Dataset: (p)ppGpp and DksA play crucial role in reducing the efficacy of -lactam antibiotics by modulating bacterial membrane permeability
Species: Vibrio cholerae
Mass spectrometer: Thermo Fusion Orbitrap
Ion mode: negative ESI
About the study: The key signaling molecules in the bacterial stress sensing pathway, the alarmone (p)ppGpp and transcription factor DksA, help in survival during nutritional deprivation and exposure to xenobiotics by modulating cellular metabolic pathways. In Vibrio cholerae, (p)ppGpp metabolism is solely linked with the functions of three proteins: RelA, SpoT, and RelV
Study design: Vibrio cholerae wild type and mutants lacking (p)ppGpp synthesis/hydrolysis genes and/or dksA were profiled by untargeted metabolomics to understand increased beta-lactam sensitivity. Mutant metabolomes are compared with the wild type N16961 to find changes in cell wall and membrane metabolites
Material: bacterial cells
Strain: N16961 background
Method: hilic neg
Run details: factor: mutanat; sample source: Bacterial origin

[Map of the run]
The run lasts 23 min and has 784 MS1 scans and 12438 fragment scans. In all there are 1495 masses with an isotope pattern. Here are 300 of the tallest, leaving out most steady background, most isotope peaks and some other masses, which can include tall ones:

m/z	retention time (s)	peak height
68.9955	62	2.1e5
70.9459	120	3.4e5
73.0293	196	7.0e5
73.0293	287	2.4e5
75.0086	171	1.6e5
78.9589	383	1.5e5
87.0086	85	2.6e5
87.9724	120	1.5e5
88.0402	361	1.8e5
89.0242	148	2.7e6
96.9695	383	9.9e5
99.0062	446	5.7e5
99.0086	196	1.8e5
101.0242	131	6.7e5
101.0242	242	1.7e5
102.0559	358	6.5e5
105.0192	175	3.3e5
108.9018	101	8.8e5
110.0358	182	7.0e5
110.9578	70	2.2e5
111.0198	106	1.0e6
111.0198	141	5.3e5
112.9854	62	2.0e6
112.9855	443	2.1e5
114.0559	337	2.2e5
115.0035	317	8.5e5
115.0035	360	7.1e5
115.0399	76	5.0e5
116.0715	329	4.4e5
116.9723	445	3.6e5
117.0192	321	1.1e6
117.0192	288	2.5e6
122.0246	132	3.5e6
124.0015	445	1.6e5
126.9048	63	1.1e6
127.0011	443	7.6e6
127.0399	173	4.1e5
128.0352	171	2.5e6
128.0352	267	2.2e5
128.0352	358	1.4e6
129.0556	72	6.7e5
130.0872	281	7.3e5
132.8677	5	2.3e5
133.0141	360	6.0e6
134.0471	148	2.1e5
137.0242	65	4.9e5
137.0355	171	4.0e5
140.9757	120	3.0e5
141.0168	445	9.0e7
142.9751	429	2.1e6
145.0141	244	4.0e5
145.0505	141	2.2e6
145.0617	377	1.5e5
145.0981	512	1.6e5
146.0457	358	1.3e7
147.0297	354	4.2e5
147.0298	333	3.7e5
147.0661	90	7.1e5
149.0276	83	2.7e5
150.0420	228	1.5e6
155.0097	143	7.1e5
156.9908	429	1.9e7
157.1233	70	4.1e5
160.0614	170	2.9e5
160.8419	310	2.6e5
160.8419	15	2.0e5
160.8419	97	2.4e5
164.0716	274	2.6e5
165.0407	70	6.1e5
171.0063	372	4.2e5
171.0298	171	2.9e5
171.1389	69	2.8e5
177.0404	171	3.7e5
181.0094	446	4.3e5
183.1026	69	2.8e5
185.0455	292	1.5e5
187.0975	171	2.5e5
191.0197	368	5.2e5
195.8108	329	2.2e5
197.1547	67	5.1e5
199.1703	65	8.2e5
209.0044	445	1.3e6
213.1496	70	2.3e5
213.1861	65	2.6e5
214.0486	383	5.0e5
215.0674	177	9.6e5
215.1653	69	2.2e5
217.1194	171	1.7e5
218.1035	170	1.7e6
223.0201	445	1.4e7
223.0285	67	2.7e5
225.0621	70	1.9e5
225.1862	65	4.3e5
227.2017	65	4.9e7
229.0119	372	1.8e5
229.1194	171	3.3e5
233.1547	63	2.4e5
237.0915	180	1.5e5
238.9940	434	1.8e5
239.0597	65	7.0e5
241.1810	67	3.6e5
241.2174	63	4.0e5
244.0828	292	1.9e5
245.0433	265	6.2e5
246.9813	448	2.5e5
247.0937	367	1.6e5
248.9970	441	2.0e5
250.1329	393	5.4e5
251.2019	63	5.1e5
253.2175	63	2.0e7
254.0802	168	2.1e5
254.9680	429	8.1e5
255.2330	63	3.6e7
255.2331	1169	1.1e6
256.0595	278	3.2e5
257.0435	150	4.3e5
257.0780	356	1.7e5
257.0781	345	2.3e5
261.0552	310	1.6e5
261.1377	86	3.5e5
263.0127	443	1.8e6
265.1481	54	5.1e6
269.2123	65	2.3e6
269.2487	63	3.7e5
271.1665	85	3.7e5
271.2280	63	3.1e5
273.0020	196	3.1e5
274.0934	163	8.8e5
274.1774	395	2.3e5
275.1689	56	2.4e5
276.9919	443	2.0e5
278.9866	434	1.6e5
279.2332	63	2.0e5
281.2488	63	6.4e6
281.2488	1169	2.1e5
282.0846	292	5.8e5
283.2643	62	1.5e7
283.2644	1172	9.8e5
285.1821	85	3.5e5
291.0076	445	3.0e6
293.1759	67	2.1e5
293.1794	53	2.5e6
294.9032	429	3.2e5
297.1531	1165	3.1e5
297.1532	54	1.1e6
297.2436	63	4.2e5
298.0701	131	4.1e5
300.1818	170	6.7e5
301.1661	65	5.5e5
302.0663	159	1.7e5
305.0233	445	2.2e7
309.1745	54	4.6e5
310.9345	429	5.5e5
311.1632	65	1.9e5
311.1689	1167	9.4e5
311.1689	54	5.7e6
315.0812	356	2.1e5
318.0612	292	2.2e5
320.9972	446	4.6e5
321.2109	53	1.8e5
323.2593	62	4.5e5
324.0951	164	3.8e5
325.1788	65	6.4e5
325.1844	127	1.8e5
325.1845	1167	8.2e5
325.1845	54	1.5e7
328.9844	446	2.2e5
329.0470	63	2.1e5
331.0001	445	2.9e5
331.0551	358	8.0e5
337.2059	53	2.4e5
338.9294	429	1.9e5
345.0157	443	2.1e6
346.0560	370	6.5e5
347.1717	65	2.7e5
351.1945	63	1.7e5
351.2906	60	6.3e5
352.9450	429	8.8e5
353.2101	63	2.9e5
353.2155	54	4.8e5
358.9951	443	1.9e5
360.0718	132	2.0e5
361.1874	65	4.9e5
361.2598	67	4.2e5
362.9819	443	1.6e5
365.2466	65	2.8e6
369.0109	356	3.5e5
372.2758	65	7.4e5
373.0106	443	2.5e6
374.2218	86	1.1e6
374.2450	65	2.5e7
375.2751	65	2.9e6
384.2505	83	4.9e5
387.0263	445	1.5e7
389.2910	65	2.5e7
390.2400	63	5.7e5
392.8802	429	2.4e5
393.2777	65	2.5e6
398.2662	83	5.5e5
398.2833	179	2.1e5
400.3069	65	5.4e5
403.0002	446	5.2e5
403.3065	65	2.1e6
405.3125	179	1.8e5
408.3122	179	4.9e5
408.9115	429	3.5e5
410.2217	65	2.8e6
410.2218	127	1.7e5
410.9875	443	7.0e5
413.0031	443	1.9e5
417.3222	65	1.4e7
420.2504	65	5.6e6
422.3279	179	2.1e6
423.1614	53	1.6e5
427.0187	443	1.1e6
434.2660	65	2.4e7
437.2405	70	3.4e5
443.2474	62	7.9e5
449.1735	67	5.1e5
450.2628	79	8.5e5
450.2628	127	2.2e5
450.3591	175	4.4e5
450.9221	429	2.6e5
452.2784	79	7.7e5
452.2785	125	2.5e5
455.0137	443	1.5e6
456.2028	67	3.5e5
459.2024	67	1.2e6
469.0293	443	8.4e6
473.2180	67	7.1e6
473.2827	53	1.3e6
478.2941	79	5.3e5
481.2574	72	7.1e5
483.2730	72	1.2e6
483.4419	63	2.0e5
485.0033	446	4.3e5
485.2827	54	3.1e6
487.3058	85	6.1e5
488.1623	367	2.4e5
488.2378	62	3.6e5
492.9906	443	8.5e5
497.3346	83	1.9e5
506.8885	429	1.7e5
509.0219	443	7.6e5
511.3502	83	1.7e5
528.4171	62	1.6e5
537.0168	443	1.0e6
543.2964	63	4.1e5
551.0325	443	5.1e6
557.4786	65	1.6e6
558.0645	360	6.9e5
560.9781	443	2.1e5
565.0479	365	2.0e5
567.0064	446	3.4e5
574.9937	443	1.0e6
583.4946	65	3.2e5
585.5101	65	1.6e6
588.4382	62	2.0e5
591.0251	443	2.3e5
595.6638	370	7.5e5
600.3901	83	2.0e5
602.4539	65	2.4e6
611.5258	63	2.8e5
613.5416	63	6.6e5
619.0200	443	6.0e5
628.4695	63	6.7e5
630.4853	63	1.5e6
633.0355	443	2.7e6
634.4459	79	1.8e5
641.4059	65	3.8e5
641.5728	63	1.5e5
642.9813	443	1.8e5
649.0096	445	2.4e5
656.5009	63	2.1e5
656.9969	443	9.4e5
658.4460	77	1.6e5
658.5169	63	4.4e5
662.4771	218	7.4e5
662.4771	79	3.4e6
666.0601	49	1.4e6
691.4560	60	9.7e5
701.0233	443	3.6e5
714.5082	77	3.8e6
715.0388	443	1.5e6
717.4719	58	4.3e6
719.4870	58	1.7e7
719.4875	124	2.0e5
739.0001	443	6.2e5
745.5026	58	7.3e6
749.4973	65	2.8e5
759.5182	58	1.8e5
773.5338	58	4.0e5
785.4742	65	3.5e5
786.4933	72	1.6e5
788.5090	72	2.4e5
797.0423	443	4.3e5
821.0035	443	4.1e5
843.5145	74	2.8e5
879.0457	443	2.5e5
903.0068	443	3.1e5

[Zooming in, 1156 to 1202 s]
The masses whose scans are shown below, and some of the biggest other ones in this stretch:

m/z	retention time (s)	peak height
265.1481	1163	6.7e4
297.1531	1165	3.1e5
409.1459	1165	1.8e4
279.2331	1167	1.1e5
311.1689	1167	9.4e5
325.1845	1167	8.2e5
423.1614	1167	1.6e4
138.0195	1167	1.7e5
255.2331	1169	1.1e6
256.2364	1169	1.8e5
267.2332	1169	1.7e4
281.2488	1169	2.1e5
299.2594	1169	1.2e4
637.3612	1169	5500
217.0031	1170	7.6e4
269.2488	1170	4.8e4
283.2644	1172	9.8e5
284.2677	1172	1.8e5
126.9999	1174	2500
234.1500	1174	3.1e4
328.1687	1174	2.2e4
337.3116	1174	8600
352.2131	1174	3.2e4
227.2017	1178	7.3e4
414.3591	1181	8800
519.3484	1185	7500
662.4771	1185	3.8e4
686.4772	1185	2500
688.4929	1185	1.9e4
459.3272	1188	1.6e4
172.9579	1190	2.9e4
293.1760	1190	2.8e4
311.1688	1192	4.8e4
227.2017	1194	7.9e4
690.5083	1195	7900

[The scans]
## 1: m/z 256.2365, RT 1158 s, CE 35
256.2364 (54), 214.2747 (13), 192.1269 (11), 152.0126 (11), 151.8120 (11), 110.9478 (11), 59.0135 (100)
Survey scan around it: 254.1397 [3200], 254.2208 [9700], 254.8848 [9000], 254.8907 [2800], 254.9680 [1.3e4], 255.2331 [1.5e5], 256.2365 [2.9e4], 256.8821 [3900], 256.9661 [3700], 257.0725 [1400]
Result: Ion formula C16H31O2-; adduct and structure open. The selected precursor is its M+1 isotope peak.

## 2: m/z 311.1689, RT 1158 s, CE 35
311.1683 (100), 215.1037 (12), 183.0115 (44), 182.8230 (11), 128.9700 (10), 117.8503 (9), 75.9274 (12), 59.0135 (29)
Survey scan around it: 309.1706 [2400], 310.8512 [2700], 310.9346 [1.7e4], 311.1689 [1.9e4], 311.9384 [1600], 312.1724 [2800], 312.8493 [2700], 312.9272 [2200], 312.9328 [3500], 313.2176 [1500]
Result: C17H27O3S-; most likely C17H28O3S as [M-H]-. No structure assigned. This scan alone may not settle the call. The spectrum may be mixed.
Candidates for C17H28O3S [M-H]-, with the chance of each: 4-undecylbenzenesulfonic acid, CCCCCCCCCCCc1ccc(S(=O)(=O)O)cc1, p=0.04 | 4-undecan-3-ylbenzenesulfonic acid, CCCCCCCCC(CC)c1ccc(S(=O)(=O)O)cc1, p=0.04 | C11-LAS, CCCCCCC(CCCC)c1ccc(S(=O)(=O)O)cc1, p=0.03 | none of these, p=0.89

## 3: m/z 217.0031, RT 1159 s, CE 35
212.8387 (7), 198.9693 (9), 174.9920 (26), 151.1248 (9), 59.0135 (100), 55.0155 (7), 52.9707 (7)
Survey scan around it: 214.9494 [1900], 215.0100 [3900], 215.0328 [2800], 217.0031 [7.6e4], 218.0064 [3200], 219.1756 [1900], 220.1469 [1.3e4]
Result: Precursor loses C2H2O to 174.9920. Ranked ion formulas (unconfirmed): C4H11O6P2- 0.12. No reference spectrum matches.

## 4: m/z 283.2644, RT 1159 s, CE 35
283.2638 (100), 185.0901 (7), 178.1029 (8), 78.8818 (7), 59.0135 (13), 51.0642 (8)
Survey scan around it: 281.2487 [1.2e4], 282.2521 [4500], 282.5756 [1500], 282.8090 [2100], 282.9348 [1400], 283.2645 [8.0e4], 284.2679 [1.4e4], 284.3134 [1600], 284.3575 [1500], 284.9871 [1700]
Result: C18H35O2-; most likely C18H36O2 as [M-H]-. No structure assigned.

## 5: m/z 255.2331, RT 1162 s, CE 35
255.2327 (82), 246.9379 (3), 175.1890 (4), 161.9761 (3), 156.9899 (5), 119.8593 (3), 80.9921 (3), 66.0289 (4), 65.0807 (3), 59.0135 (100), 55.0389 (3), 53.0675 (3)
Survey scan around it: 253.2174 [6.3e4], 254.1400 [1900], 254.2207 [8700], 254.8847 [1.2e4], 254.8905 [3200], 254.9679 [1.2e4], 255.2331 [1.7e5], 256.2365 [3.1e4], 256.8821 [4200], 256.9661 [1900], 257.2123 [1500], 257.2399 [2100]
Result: C16H31O2-; most likely C16H32O2 as [M-H]-. No structure assigned.
Candidates for C16H32O2 [M-H]-, with the chance of each: Tetradecyl acetate, CCCCCCCCCCCCCCOC(C)=O, p=0.15 | none of these, p=0.85

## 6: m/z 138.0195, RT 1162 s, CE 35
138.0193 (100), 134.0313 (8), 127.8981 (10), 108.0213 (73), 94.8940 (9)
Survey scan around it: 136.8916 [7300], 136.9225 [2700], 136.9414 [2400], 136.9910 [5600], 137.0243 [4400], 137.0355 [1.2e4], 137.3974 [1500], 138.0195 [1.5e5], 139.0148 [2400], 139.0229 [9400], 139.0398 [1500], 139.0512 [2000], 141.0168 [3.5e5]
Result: C6H4NO3-; most likely C6H5NO3 as [M-H]-. No structure assigned.

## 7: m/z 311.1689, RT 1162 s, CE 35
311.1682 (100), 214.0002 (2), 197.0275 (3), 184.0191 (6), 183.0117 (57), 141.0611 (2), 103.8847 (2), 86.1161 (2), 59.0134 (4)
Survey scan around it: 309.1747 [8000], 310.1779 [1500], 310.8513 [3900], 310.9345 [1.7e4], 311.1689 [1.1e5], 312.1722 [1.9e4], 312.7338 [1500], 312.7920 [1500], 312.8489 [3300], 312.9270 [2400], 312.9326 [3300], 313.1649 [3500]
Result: Assigned ions: 197.0275 C9H9O3S-, 183.0117 C8H7O3S-, 59.0134 C2H3O2-. C17H27O3S-; most likely C17H28O3S as [M-H]-. No structure assigned.
Candidates for C17H28O3S [M-H]-, with the chance of each: 4-undecan-3-ylbenzenesulfonic acid, CCCCCCCCC(CC)c1ccc(S(=O)(=O)O)cc1, p=0.13 | 4-undecan-6-ylbenzenesulfonic acid, CCCCCC(CCCCC)c1ccc(S(=O)(=O)O)cc1, p=0.11 | C11-LAS, CCCCCCC(CCCC)c1ccc(S(=O)(=O)O)cc1, p=0.07 | 4-undecan-2-ylbenzenesulfonic acid, CCCCCCCCCC(C)c1ccc(S(=O)(=O)O)cc1, p=0.07 | none of these, p=0.62

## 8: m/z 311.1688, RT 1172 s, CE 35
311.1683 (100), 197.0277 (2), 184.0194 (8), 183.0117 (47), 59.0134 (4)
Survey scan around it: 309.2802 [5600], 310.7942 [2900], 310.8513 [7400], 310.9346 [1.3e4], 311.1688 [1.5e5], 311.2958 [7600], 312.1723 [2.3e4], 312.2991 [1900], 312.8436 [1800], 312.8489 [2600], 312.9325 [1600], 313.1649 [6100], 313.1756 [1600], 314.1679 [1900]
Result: C17H27O3S-; most likely C17H28O3S as [M-H]-. No structure assigned. Likely class: Benzene and substituted derivatives.
Candidates for C17H28O3S [M-H]-, with the chance of each: 4-undecan-3-ylbenzenesulfonic acid, CCCCCCCCC(CC)c1ccc(S(=O)(=O)O)cc1, p=0.13 | 4-undecan-6-ylbenzenesulfonic acid, CCCCCC(CCCCC)c1ccc(S(=O)(=O)O)cc1, p=0.11 | C11-LAS, CCCCCCC(CCCC)c1ccc(S(=O)(=O)O)cc1, p=0.07 | 4-undecan-2-ylbenzenesulfonic acid, CCCCCCCCCC(C)c1ccc(S(=O)(=O)O)cc1, p=0.07 | none of these, p=0.62

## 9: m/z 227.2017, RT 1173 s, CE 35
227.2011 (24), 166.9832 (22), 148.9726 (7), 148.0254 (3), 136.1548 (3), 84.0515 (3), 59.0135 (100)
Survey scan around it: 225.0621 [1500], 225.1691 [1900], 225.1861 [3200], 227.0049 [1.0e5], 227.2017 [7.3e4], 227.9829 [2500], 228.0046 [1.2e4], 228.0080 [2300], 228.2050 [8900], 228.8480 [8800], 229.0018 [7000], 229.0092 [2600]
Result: C14H27O2-; most likely C14H28O2 as [M-H]-. No structure assigned.
Candidates for C14H28O2 [M-H]-, with the chance of each: Dodecyl acetate, CCCCCCCCCCCCOC(C)=O, p=0.11 | Myristic acid, CCCCCCCCCCCCCC(=O)O, p=0.10 | none of these, p=0.79

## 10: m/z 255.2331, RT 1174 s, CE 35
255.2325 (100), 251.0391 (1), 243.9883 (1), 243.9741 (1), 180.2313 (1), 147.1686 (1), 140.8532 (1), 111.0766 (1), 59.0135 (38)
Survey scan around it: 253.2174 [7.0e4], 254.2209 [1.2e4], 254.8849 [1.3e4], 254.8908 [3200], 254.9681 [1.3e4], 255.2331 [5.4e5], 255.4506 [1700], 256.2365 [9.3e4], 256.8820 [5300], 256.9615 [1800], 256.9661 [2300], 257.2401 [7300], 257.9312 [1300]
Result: Ion formula C16H31O2-; adduct and structure open.
Candidates for C16H32O2 [M-H]-, with the chance of each: tetradecan-2-yl acetate, CCCCCCCCCCCCC(C)OC(C)=O, p=0.08 | Tetradecyl acetate, CCCCCCCCCCCCCCOC(C)=O, p=0.04 | tetradecan-6-yl acetate, CCCCCCCCC(CCCCC)OC(C)=O, p=0.04 | tetradecan-7-yl acetate, CCCCCCCC(CCCCCC)OC(C)=O, p=0.04 | none of these, p=0.80

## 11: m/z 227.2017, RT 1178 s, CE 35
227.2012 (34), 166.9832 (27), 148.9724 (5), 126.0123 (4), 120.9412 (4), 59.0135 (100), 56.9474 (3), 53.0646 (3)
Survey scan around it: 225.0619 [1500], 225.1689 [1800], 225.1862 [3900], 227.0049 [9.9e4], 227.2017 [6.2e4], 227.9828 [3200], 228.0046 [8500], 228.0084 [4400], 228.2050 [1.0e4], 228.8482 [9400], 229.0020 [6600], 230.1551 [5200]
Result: C14H27O2-; most likely C14H28O2 as [M-H]-. No structure assigned. Likely class: Fatty Acyls.
Candidates for C14H28O2 [M-H]-, with the chance of each: Dodecyl acetate, CCCCCCCCCCCCOC(C)=O, p=0.11 | Myristic acid, CCCCCCCCCCCCCC(=O)O, p=0.10 | none of these, p=0.79

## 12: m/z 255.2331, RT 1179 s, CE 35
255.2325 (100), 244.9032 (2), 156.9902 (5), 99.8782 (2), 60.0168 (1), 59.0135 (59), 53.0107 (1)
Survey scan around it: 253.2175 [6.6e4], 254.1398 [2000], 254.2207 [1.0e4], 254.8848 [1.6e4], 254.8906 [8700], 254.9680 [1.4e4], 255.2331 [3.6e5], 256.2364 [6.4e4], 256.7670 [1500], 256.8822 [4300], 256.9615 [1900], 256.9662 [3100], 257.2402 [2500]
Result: C16H31O2-; most likely C16H32O2 as [M-H]-. No structure assigned.

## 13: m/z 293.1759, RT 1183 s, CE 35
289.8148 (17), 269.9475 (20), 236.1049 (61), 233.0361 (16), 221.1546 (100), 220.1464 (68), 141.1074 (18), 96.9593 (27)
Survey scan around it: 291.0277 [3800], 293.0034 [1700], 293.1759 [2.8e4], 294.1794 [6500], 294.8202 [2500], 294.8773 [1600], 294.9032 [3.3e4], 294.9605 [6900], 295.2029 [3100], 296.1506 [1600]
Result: Ion formula C17H25O4-; adduct and structure open.

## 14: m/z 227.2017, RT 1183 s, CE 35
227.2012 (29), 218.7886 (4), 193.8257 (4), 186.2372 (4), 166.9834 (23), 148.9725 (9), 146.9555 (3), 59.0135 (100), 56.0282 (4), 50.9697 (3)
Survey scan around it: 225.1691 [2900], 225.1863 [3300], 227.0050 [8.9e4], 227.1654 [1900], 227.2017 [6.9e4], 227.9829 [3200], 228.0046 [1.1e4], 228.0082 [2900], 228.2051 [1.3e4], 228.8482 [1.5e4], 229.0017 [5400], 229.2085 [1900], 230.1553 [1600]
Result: C14H27O2-; most likely C14H28O2 as [M-H]-. No structure assigned.
Candidates for C14H28O2 [M-H]-, with the chance of each: Dodecyl acetate, CCCCCCCCCCCCOC(C)=O, p=0.11 | Myristic acid, CCCCCCCCCCCCCC(=O)O, p=0.10 | none of these, p=0.79

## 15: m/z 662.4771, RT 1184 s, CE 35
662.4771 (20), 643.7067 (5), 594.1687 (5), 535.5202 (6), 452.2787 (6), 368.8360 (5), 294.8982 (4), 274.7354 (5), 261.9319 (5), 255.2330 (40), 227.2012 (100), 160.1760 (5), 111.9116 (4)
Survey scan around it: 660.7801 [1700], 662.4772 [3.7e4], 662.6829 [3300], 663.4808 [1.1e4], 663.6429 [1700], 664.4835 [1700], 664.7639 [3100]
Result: C35H69NO8P-; most likely C35H70NO8P as [M-H]-. No structure assigned. Likely class: Glycerophospholipids. This scan alone may not settle the call.

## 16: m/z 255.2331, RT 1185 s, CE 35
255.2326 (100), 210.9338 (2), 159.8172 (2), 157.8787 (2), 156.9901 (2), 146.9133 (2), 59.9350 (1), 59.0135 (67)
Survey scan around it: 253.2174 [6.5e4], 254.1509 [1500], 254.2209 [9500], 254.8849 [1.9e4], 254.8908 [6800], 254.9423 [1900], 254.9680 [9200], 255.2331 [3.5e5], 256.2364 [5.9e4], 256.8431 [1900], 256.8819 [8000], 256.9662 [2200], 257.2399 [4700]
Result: Ion formula C16H31O2-; adduct and structure open.
Candidates for C16H32O2 [M-H]-, with the chance of each: tetradecan-2-yl acetate, CCCCCCCCCCCCC(C)OC(C)=O, p=0.08 | Tetradecyl acetate, CCCCCCCCCCCCCCOC(C)=O, p=0.05 | tetradecan-6-yl acetate, CCCCCCCCC(CCCCC)OC(C)=O, p=0.04 | tetradecan-7-yl acetate, CCCCCCCC(CCCCCC)OC(C)=O, p=0.04 | none of these, p=0.79

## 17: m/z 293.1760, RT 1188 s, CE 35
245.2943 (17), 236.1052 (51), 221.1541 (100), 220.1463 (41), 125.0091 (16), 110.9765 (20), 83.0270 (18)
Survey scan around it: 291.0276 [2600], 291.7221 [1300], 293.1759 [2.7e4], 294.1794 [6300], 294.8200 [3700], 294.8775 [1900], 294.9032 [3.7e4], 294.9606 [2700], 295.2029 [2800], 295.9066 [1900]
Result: Ion formula C17H25O4-; adduct and structure open.

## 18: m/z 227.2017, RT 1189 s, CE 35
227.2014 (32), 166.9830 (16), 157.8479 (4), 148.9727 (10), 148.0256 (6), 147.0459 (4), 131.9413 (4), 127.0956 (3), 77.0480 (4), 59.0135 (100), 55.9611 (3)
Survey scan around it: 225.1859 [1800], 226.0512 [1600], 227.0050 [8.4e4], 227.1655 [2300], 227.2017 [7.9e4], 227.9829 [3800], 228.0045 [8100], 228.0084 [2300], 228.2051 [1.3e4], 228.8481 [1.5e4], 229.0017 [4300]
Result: Ion formula C14H27O2-; adduct and structure open. Possibly formed in the source.

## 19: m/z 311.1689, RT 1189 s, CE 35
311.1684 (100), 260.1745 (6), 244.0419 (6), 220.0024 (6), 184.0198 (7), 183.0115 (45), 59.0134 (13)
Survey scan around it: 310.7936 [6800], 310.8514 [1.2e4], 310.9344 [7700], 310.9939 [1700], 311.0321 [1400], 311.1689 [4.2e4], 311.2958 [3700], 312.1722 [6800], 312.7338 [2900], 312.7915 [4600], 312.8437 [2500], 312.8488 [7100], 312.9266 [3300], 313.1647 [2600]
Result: Fragments: 183.0115 C8H7O3S-, 59.0134 C2H3O2-. C17H27O3S-; most likely C17H28O3S as [M-H]-. No structure assigned.
Candidates for C17H28O3S [M-H]-, with the chance of each: 4-undecan-3-ylbenzenesulfonic acid, CCCCCCCCC(CC)c1ccc(S(=O)(=O)O)cc1, p=0.13 | 4-undecan-6-ylbenzenesulfonic acid, CCCCCC(CCCCC)c1ccc(S(=O)(=O)O)cc1, p=0.11 | C11-LAS, CCCCCCC(CCCC)c1ccc(S(=O)(=O)O)cc1, p=0.07 | 4-undecan-2-ylbenzenesulfonic acid, CCCCCCCCCC(C)c1ccc(S(=O)(=O)O)cc1, p=0.07 | none of these, p=0.62

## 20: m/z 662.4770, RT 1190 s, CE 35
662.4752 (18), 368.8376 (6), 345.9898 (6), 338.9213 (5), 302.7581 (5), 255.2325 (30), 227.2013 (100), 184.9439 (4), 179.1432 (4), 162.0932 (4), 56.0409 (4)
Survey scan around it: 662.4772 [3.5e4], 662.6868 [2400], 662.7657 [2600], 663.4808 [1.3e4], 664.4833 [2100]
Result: Fragments: 255.2325 C16H31O2-, 227.2013 C14H27O2-, 179.1432 C12H19O-. Ion formula C35H69NO8P-; adduct and structure open.

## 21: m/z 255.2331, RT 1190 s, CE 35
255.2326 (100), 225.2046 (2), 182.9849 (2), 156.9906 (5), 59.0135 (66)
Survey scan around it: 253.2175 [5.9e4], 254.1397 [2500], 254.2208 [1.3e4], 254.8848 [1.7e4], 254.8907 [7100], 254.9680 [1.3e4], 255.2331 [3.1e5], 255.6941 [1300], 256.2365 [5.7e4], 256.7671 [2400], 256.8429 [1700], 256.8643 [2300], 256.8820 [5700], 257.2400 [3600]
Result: Ion formula C16H31O2-; adduct and structure open. Possibly formed in the source.

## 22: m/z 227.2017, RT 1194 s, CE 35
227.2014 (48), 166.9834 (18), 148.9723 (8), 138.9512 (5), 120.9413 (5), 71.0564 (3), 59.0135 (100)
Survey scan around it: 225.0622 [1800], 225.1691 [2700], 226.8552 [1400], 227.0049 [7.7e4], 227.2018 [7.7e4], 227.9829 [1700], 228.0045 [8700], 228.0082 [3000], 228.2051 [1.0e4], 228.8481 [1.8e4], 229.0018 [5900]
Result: Ion formula C14H27O2-; adduct and structure open. Likely class: Fatty Acyls. Possibly formed in the source.

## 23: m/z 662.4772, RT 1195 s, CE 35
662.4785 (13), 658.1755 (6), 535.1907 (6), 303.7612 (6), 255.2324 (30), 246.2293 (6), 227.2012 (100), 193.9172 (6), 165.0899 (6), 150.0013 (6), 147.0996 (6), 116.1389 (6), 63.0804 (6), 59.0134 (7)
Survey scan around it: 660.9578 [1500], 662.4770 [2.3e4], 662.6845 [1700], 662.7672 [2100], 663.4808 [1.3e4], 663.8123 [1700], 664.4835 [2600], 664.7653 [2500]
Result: C35H69NO8P-; most likely C35H70NO8P as [M-H]-. No structure assigned.

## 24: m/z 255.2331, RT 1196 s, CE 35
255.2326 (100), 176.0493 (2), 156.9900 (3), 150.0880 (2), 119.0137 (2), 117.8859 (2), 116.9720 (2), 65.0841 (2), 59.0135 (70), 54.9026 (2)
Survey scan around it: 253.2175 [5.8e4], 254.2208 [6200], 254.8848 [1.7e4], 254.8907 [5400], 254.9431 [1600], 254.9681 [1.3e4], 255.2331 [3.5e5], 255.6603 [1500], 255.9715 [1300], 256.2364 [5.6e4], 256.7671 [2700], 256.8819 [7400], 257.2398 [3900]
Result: Ion formula C16H31O2-; adduct and structure open. Possibly formed in the source.

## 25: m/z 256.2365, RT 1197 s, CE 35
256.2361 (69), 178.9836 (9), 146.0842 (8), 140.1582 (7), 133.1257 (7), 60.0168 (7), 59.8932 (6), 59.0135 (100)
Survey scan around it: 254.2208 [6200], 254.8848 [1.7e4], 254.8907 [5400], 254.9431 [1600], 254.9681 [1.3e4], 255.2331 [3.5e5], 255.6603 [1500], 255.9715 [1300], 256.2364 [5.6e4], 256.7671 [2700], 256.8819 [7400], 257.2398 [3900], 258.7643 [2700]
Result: C16H31O2-; most likely C16H32O2 as [M-H]-. No structure assigned. The selected precursor is its M+1 isotope peak.

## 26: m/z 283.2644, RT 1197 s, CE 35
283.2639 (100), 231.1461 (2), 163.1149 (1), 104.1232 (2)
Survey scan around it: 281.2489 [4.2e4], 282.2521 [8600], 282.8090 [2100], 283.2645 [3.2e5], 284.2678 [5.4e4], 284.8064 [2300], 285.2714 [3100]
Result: Tentative composition C18H35O2-.

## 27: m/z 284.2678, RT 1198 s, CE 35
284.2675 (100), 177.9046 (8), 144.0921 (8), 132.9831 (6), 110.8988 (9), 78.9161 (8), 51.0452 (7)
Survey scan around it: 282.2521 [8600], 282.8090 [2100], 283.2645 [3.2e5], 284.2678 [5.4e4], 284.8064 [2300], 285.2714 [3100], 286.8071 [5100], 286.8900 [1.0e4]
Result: Ion formula C18H35O2-; adduct and structure open. The selected precursor is its M+1 isotope peak.

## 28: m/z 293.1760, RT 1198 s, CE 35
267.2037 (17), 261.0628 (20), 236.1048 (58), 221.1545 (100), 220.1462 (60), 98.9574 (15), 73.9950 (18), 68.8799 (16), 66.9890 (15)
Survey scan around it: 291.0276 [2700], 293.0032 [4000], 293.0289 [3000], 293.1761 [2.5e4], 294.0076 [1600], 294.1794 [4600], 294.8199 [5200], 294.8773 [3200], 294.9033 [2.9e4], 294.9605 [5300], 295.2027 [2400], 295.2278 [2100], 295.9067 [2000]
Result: Ion formula C17H25O4-; adduct and structure open.

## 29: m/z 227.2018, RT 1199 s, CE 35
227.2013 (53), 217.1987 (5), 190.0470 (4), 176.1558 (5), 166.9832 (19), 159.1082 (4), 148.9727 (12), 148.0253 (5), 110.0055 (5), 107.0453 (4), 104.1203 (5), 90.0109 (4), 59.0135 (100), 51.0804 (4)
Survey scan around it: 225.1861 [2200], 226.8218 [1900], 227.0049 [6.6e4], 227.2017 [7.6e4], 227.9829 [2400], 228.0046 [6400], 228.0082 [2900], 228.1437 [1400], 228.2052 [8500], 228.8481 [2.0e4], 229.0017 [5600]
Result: C14H27O2-; most likely C14H28O2 as [M-H]-. No structure assigned.
Candidates for C14H28O2 [M-H]-, with the chance of each: Dodecyl acetate, CCCCCCCCCCCCOC(C)=O, p=0.11 | Myristic acid, CCCCCCCCCCCCCC(=O)O, p=0.10 | none of these, p=0.79

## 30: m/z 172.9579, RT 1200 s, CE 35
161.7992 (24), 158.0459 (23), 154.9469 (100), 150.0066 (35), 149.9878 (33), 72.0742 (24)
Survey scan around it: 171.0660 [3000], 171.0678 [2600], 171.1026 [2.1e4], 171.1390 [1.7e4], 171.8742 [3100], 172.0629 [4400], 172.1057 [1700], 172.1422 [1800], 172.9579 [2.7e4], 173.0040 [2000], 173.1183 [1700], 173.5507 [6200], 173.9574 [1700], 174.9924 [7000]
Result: Precursor loses H2O to 154.9469. No confident formula. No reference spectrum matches.

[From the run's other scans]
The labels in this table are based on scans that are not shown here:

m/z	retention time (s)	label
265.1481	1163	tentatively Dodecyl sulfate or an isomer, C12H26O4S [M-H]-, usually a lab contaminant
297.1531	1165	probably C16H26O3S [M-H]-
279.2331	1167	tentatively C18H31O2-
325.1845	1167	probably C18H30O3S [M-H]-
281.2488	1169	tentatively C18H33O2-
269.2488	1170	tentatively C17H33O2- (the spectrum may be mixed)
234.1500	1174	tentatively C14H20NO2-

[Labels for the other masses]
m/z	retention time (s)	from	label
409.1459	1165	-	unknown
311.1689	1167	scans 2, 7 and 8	probably C17H28O3S [M-H]- (the spectrum may be mixed)
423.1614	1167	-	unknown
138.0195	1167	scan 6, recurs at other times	probably C6H5NO3 [M-H]- (perhaps background, or a peak's tail)
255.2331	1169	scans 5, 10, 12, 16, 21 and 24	probably C16H32O2 [M-H]-
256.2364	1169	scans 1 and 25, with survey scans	probably an isotope peak of 255.2331
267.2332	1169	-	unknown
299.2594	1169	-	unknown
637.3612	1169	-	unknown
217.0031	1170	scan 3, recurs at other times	unknown (perhaps background, or a peak's tail)
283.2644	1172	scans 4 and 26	probably C18H36O2 [M-H]-
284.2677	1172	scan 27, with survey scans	probably an isotope peak of 283.2644
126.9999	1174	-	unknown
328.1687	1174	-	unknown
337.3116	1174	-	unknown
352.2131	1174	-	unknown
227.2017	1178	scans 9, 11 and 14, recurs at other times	probably C14H28O2 [M-H]- (perhaps background, or a peak's tail)
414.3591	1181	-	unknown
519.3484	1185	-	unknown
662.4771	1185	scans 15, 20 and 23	probably C35H70NO8P [M-H]-
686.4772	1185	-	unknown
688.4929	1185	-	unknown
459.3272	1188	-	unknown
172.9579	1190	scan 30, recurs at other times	unknown (perhaps background, or a peak's tail)
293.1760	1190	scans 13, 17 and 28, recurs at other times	C17H25O4- (perhaps background, or a peak's tail)
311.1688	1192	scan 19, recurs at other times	probably C17H28O3S [M-H]- (perhaps background, or a peak's tail)
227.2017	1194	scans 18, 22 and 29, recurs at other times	probably C14H28O2 [M-H]- (perhaps background, or a peak's tail)
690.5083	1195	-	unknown